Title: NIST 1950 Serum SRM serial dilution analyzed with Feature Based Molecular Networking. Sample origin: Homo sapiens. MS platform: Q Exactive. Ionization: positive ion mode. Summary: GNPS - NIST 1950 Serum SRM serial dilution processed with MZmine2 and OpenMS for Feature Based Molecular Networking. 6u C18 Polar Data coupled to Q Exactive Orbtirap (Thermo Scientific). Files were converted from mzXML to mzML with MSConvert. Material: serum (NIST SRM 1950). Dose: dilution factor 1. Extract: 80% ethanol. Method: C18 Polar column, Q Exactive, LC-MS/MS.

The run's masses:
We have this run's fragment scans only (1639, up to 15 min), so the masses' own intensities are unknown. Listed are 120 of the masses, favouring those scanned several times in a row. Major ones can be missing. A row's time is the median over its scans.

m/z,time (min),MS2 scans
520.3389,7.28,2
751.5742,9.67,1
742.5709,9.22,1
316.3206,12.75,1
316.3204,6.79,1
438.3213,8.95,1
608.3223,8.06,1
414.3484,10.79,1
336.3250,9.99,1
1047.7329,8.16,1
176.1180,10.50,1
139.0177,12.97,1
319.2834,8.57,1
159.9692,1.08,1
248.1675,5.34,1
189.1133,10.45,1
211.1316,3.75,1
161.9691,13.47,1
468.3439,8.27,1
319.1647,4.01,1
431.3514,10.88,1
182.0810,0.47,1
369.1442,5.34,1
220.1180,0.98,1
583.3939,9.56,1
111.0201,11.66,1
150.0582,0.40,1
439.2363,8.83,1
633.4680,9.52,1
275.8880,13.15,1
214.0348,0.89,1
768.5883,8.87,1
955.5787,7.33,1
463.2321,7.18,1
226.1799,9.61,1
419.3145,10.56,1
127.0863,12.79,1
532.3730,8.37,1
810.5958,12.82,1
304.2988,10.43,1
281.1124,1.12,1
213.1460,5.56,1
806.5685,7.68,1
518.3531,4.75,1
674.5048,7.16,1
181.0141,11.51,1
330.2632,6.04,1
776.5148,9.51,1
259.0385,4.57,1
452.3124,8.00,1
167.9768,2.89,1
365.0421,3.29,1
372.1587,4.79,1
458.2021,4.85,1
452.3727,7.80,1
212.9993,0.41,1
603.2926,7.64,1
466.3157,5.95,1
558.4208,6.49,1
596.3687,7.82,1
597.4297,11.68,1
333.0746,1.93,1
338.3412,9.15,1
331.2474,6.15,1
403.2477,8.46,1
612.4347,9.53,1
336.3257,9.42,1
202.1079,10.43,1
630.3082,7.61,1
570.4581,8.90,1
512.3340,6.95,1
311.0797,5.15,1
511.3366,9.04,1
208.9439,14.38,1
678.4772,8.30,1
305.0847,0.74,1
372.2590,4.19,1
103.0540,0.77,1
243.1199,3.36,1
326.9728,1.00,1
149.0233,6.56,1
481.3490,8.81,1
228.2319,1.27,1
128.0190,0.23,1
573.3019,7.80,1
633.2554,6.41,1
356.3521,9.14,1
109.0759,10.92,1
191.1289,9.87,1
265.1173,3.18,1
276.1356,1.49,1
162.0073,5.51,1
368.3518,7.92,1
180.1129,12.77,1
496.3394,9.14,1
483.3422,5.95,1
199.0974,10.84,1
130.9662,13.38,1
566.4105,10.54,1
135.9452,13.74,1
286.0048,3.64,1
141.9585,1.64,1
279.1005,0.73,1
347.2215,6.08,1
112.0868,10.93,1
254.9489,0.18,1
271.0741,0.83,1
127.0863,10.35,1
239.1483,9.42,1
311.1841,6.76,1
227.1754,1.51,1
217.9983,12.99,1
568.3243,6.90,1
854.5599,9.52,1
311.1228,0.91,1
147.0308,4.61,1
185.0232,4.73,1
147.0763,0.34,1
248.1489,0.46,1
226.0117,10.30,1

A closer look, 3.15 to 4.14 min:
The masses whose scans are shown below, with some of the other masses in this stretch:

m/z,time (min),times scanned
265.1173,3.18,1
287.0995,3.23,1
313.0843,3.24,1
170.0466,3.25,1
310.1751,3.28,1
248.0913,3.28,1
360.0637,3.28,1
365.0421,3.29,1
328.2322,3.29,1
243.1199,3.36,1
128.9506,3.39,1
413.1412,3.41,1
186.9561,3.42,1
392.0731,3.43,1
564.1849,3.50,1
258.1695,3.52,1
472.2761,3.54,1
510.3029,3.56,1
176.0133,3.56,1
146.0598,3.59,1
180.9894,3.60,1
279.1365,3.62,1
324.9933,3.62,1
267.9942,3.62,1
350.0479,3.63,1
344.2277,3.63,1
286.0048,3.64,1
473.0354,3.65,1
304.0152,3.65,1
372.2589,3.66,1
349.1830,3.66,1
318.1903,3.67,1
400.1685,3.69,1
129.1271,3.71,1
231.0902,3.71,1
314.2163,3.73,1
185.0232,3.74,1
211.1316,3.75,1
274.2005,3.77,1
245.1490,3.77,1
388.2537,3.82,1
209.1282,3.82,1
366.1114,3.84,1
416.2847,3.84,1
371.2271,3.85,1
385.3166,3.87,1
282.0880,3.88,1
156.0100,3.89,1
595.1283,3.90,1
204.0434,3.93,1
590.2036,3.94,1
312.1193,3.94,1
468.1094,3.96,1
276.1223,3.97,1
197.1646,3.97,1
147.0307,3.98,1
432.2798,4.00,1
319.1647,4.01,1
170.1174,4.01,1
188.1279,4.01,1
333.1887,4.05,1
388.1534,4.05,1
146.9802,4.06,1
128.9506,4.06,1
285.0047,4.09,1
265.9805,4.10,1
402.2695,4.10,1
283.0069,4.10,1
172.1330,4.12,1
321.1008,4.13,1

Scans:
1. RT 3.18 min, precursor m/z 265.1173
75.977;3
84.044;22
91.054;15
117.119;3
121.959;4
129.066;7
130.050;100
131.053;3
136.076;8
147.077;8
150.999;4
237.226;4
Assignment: [M+H]+, C13H16N2O4, NC(=O)CCC(NC(=O)Cc1ccccc1)C(=O)O, Phenylacetylglutamine [level 2]. Compound class: Carboxylic acids and derivatives.

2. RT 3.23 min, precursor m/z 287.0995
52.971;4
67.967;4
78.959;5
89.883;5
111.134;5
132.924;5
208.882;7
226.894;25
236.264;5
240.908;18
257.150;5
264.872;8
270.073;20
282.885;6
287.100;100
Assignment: Comes out with scan 1, and the two masses fit one molecule, C13H16N2O4, as [M+H]+ there and [M+Na]+ here. That would make the ion C13H16N2NaO4+.

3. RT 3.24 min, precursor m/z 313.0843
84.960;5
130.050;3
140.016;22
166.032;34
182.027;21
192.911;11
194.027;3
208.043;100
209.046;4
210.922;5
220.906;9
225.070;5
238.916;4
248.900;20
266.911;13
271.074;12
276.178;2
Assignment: Losses from the precursor: C2H2O to 271.074. [M+H]+ of C13H16N2O5S, probably Acetaminophen mercapturate, CC(=O)Nc1ccc(O)c(SCC(NC(C)=O)C(=O)O)c1. (p = 0.72). Likely class: Carboxylic acids and derivatives.
Candidates for C13H16N2O5S [M+H]+, with the chance of each: Acetaminophen mercapturate, CC(=O)Nc1ccc(O)c(SCC(NC(C)=O)C(=O)O)c1 0.72 | none of these 0.28

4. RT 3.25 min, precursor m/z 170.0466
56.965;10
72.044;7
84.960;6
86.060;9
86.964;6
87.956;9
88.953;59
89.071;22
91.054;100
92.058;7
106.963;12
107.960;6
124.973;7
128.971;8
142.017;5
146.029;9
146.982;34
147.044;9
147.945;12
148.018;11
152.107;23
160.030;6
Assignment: Fragments with one fitting formula: 91.054 C7H7+, 72.044 C3H6NO+. Often a marker: 91.054 (benzyl or tropylium); isomers are possible. No formula scored well. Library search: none.

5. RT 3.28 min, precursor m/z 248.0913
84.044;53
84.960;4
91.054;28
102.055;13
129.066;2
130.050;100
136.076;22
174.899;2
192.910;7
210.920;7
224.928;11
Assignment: [M+H-H2O]+ of C13H15NO5; a weak lead is N-Phenylacetylglutamic acid, O=C(O)CCC(NC(=O)Cc1ccccc1)C(=O)O or something close to it. (p = 0.62).
Candidates for C13H15NO5 [M+H-H2O]+, with the chance of each: N-Phenylacetylglutamic acid, O=C(O)CCC(NC(=O)Cc1ccccc1)C(=O)O 0.44 | none of these 0.56

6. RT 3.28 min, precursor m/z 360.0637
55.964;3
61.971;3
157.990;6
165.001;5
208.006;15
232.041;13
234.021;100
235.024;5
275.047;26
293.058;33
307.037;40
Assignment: Probably not a sample metabolite as such: iron adduct ion, FeC15H18N3O4+. (p = 0.63)

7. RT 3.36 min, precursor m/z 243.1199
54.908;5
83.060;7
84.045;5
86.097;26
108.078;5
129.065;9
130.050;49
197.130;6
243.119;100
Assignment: Fragments with one fitting formula: 86.097 C5H12N+, 84.045 C4H6NO+, 83.060 C4H7N2+. Often a marker: 86.097 (leucine or isoleucine immonium); isomers are possible. No formula scored well. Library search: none.

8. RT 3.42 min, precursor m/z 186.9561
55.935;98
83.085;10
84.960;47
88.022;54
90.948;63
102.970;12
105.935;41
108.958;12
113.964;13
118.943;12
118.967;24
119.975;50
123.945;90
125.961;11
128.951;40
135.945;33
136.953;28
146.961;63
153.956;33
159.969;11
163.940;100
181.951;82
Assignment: Likely inorganic or metal-containing ion. (p = 0.80)

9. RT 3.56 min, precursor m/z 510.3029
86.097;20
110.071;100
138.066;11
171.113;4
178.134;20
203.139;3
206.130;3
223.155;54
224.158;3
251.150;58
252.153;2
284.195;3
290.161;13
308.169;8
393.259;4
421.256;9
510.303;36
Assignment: Fragment formulas: 251.150 C12H19N4O2+, 110.071 C5H8N3+. [M+H]+ of C23H39N7O6; a weak lead is CC(C)CC(NC(=O)CNC(=O)C(CC(C)C)NC(=O)C(N)Cc1cnc[nH]1)C(=O)NC(C)C(=O)O or something close to it. (p = 0.52).
Candidates for C23H39N7O6 [M+H]+, with the chance of each: CC(C)CC(NC(=O)CNC(=O)C(CC(C)C)NC(=O)C(N)Cc1cnc[nH]1)C(=O)NC(C)C(=O)O 0.32 | CCC(C)C(NC(=O)C(N)Cc1cnc[nH]1)C(=O)NCC(=O)NC(CC(C)C)C(=O)NC(C)C(=O)O (in silico) 0.03 | none of these 0.65

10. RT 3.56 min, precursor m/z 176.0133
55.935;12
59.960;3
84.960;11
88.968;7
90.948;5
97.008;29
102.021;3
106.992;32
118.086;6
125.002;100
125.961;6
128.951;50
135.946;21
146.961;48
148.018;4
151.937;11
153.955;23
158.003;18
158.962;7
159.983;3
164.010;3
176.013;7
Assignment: Losses from the precursor: H2O to 158.003. No formula scored well. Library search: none.

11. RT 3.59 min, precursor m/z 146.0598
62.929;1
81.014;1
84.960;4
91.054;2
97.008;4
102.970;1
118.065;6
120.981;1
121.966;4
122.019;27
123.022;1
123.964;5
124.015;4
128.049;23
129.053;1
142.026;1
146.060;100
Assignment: Losses from the precursor: H2O to 128.049, CO to 118.065. Assigned ions: 128.049 C9H6N+, 118.065 C8H8N+, 91.054 C7H7+. Ion formula C9H8NO+; adduct and structure open.

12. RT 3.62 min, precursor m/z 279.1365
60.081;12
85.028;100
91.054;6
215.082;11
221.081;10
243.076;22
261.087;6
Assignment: Best ion formula, uncertain: C11H23N2O4S+. (p = 0.51)

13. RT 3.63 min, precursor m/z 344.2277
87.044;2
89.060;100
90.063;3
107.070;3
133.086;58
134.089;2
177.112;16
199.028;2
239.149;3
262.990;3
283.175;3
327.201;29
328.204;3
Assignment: Losses from the precursor: NH3 to 327.201. Tentatively heptaethylene glycol, OCCOCCOCCOCCOCCOCCOCCO (C14H30O8, [M+NH4]+). (p = 0.64). Likely class: Organooxygen compounds.
Candidates for C14H30O8 [M+NH4]+, with the chance of each: heptaethylene glycol, OCCOCCOCCOCCOCCOCCOCCO 0.64 | none of these 0.36

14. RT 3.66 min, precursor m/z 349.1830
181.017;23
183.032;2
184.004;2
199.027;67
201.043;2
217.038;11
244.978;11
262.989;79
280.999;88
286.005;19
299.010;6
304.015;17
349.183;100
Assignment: Comes out with scan 13, and together they fit one molecule, C14H30O8, as [M+NH4]+ there and [M+Na]+ here. So this ion is probably C14H30NaO8+.

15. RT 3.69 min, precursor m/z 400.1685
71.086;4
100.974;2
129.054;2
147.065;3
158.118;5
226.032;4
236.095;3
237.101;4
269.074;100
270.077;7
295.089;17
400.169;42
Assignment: Tentatively 7-Hydroxy Quetiapine, OCCOCCN1CCN(C2=Nc3ccc(O)cc3Sc3ccccc32)CC1 (C21H25N3O3S, [M+H]+). (p = 0.67). Likely class: Benzothiazepines.
Candidates for C21H25N3O3S [M+H]+, with the chance of each: 7-Hydroxy Quetiapine, OCCOCCN1CCN(C2=Nc3ccc(O)cc3Sc3ccccc32)CC1 0.67 | Quetiapine Sulfoxide, [O-][S+]1c2ccccc2N=C(N2CCN(CCOCCO)CC2)c2ccccc21 0.06 | OCCOCCN1CCN(C2=Nc3cc(O)ccc3Sc3ccccc32)CC1 0.04 | none of these 0.23

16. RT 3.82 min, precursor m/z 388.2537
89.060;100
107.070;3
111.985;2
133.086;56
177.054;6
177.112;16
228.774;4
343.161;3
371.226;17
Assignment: Losses from the precursor: NH3 to 371.226. [M+NH4]+ of C16H34O9, probably Octaethylene glycol, OCCOCCOCCOCCOCCOCCOCCOCCO. (p = 0.89). Likely class: Organooxygen compounds.
Candidates for C16H34O9 [M+NH4]+, with the chance of each: Octaethylene glycol, OCCOCCOCCOCCOCCOCCOCCOCCO 0.89 | none of these 0.11

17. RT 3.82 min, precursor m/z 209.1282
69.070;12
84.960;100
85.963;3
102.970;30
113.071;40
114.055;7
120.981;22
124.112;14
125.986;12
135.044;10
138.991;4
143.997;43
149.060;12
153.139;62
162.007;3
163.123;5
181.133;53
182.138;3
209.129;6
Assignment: Losses from the precursor: CO to 181.133. Best ion formula, uncertain: C11H17N2O2+.

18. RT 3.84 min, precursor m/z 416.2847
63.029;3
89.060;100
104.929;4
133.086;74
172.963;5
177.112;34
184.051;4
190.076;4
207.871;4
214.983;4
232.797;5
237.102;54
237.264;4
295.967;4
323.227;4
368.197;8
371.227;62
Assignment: Losses from the precursor: C2H7N to 371.227. Likely formula C18H38O9 ([M+NH4]+, ion C18H42NO9+). (p = 0.80). Likely class: Organooxygen compounds.
Candidates for C18H38O9 [M+NH4]+, with the chance of each: 3,6,9,12,15,18,21,24-octaoxahexacosan-1-ol, CCOCCOCCOCCOCCOCCOCCOCCOCCO 0.41 | none of these 0.59

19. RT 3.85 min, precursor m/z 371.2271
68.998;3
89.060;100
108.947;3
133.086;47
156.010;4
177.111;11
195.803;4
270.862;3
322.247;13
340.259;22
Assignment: Appears at about the same time as scan 16, and together they fit one molecule, C16H34O9, as [M+NH4]+ there and [M+H]+ here. Tentatively Octaethylene glycol, OCCOCCOCCOCCOCCOCCOCCOCCO (C16H34O9, [M+H]+). This ion alone may not settle the call. (p = 0.51)

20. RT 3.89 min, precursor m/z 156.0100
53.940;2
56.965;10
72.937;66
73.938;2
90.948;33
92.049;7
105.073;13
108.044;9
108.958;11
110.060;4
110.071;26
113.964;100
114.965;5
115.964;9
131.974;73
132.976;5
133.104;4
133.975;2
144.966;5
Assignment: Likely inorganic or metal-containing ion. (p = 0.80)

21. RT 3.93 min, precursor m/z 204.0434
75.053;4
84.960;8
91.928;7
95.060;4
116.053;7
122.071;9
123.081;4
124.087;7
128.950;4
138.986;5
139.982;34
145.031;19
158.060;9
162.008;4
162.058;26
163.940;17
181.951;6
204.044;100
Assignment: Losses from the precursor: SO3 to 124.087. Best ion formula, uncertain: C6H10N3O3S+. The call may need more than this one scan.

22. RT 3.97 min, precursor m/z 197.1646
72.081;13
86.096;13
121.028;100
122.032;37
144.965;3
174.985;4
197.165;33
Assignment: Best ion formula, uncertain: C11H21N2O+. The call may need more than this one scan. Much of the strong signal is not assigned to this ion.

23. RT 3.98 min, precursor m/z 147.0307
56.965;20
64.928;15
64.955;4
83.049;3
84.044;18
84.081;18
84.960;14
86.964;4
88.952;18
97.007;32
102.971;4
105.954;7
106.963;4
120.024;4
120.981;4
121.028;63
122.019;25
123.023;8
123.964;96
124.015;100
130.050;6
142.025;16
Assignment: Fragments with one fitting formula: 84.044 C4H6NO+. Often a marker: 84.044 (glutamate or glutamine fragment); isomers are possible. No formula scored well. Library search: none.

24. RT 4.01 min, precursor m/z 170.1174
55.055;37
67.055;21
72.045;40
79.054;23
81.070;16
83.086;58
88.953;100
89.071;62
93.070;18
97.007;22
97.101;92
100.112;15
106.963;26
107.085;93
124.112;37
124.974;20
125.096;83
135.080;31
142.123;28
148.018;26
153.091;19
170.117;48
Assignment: Losses from the precursor: CO to 142.123, H2O + NH3 to 135.080, CH3NO to 125.096, CH2O2 to 124.112. Ion formula C9H16NO2+; adduct and structure open. (p = 0.98)

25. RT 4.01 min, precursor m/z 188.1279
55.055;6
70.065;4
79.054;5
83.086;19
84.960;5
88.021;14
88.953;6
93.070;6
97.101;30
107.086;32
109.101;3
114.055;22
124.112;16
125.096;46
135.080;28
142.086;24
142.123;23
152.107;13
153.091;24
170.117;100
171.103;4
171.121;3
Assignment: Losses from the precursor: H2O to 170.117, H2O + NH3 to 153.091, CH2O2 to 142.123, C2H6O to 142.086. Assigned product ions: 170.117 C9H16NO2+, 125.096 C8H13O+. Tentatively 9-amino-9-oxononanoic acid, NC(=O)CCCCCCCC(=O)O (C9H17NO3, [M+H]+). (p = 0.51).
Candidates for C9H17NO3 [M+H]+, with the chance of each: 9-amino-9-oxononanoic acid, NC(=O)CCCCCCCC(=O)O 0.51 | 8-amino-7-oxononanoic acid, CC(N)C(=O)CCCCCC(=O)O 0.07 | 8-amino-2-methyl-8-oxooctanoic acid, CC(CCCCCC(N)=O)C(=O)O 0.05 | none of these 0.37

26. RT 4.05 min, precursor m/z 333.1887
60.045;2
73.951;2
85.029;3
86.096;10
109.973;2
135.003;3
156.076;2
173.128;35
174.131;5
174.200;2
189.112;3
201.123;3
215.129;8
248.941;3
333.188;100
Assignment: Fragments with one fitting formula: 173.128 C8H17N2O2+, 156.076 C6H10N3O2+, 86.096 C5H12N+, 85.029 C4H5O2+, 60.045 C2H6NO+. Often a marker: 86.096 (leucine or isoleucine immonium); isomers are possible. No formula scored well. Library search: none.

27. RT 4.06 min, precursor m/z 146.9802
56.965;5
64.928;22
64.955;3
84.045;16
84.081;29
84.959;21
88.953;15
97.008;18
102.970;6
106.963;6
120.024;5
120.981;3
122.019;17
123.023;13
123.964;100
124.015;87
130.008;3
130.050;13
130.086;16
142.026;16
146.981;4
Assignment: No formula scored well. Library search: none.

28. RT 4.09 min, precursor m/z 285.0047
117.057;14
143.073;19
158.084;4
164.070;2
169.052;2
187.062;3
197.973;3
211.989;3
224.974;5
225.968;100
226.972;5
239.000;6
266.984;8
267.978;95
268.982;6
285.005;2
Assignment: Losses from the precursor: NH3 to 267.978. Best ion formula, uncertain: C11H12BrN2O2+. The selected precursor is its M+2 isotope peak.

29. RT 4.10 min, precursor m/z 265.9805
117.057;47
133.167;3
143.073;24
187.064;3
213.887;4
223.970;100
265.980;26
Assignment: Losses from the precursor: C2H2O to 223.970. Likely formula C11H8BrNO2 ([M+H]+, ion C11H9BrNO2+). (p = 0.72)

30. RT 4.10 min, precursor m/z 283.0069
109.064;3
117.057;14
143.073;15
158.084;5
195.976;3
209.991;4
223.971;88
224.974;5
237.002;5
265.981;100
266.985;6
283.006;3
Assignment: Losses from the precursor: NH3 to 265.981. Peaks explained: 265.981 C11H9BrNO2+, 237.002 C10H10BrN2+, 223.971 C9H7BrNO+. [M+H]+ of C11H11BrN2O2; a weak lead is 5-Bromo-tryptophan, NC(Cc1c[nH]c2ccc(Br)cc12)C(=O)O or something close to it. (p = 0.51). Likely class: Indoles and derivatives.
Candidates for C11H11BrN2O2 [M+H]+, with the chance of each: 5-Bromo-tryptophan, NC(Cc1c[nH]c2ccc(Br)cc12)C(=O)O 0.22 | 2-amino-3-(6-bromo-1H-indol-3-yl)propanoic acid, NC(Cc1c[nH]c2cc(Br)ccc12)C(=O)O 0.18 | none of these 0.60

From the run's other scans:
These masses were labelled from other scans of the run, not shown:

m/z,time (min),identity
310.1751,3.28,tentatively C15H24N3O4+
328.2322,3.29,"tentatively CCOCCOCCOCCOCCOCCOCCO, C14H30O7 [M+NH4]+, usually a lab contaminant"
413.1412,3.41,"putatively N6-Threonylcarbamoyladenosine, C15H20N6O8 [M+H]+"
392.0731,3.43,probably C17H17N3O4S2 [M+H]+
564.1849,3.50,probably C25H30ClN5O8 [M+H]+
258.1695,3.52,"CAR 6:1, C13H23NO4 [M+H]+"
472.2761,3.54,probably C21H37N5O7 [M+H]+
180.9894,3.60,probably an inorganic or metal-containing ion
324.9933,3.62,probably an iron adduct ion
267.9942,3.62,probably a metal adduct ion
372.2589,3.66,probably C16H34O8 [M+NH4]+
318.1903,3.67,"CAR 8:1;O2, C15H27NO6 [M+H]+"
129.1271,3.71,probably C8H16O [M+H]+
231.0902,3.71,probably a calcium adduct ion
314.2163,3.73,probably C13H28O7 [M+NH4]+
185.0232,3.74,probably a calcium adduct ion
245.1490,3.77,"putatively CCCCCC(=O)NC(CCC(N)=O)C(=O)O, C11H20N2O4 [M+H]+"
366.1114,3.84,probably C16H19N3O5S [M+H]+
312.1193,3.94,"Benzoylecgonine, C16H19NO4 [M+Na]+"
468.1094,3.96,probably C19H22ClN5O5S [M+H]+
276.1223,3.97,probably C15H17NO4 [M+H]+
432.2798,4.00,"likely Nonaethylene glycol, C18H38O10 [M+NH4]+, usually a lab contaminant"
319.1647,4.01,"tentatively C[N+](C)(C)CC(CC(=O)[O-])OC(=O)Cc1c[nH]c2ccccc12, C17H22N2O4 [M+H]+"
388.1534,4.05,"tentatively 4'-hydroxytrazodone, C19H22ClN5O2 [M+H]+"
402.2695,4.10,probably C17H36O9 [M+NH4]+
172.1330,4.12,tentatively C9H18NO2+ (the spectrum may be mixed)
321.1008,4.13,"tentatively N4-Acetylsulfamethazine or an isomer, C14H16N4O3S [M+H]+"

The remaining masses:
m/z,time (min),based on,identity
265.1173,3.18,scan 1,"putatively Phenylacetylglutamine, C13H16N2O4 [M+H]+"
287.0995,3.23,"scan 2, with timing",probably [M+Na]+ of the molecule that gives 265.1173 (putatively Phenylacetylglutamine)
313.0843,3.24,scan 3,"likely Acetaminophen mercapturate, C13H16N2O5S [M+H]+"
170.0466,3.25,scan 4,unknown
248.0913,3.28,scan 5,"tentatively N-Phenylacetylglutamic acid or an isomer, C13H15NO5 [M+H-H2O]+"
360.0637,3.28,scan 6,probably an iron adduct ion
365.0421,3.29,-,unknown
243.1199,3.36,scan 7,unknown
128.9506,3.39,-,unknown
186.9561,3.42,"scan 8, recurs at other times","probably an inorganic or metal-containing ion (perhaps background, or a peak's tail)"
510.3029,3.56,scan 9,"tentatively CC(C)CC(NC(=O)CNC(=O)C(CC(C)C)NC(=O)C(N)Cc1cnc[nH]1)C(=O)NC(C)C(=O)O or an isomer, C23H39N7O6 [M+H]+"
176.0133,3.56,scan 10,unknown
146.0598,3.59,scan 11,probably C9H8NO+
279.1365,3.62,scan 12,tentatively C11H23N2O4S+
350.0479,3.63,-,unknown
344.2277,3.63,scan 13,"tentatively heptaethylene glycol, C14H30O8 [M+NH4]+, usually a lab contaminant"
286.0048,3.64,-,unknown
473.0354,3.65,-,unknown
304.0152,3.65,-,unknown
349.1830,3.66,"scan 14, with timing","probably [M+Na]+ of the molecule that gives 344.2277 (tentatively heptaethylene glycol), usually a lab contaminant"
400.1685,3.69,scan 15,"tentatively 7-Hydroxy Quetiapine, C21H25N3O3S [M+H]+"
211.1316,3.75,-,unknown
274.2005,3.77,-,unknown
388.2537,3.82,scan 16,"likely Octaethylene glycol, C16H34O9 [M+NH4]+, usually a lab contaminant"
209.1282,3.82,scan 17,tentatively C11H17N2O2+
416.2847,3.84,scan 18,probably C18H38O9 [M+NH4]+
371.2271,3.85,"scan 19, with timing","probably [M+H]+ of the molecule that gives 388.2537 (likely Octaethylene glycol), usually a lab contaminant"
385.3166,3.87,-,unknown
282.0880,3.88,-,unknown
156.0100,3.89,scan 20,probably an inorganic or metal-containing ion
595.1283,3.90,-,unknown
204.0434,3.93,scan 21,tentatively C6H10N3O3S+
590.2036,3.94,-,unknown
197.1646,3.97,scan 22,tentatively C11H21N2O+ (the spectrum may be mixed)
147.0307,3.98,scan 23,unknown
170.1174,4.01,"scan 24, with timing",probably [M+H-H2O]+ of the molecule that gives 188.1279 (tentatively 9-amino-9-oxononanoic acid)
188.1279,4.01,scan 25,"tentatively 9-amino-9-oxononanoic acid, C9H17NO3 [M+H]+"
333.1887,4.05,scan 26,unknown
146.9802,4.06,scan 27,unknown
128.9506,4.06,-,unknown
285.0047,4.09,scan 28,perhaps an isotope peak of C11H12BrN2O2+
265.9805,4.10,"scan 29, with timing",probably [M+H-NH3]+ of the molecule that gives 283.0069 (tentatively 5-Bromo-tryptophan or an isomer)
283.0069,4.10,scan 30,"tentatively 5-Bromo-tryptophan or an isomer, C11H11BrN2O2 [M+H]+"

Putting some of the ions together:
- At 3.18 min, 2 masses probably come from one molecule, putatively Phenylacetylglutamine (C13H16N2O4): 265.1173 [M+H]+ and 287.0995 [M+Na]+.
- At 3.63 min, 2 masses probably come from one molecule, tentatively heptaethylene glycol (C14H30O8), usually a lab contaminant: 344.2277 [M+NH4]+ and 349.1830 [M+Na]+.
- At 3.82 min, 2 masses probably come from one molecule, likely Octaethylene glycol (C16H34O9), usually a lab contaminant: 388.2537 [M+NH4]+ and 371.2271 [M+H]+.
- At 4.01 min, 2 masses probably come from one molecule, tentatively 9-amino-9-oxononanoic acid (C9H17NO3): 188.1279 [M+H]+ and 170.1174 [M+H-H2O]+.
- At 4.10 min, 2 masses probably come from one molecule, tentatively 5-Bromo-tryptophan or an isomer (C11H11BrN2O2): 283.0069 [M+H]+ and 265.9805 [M+H-NH3]+.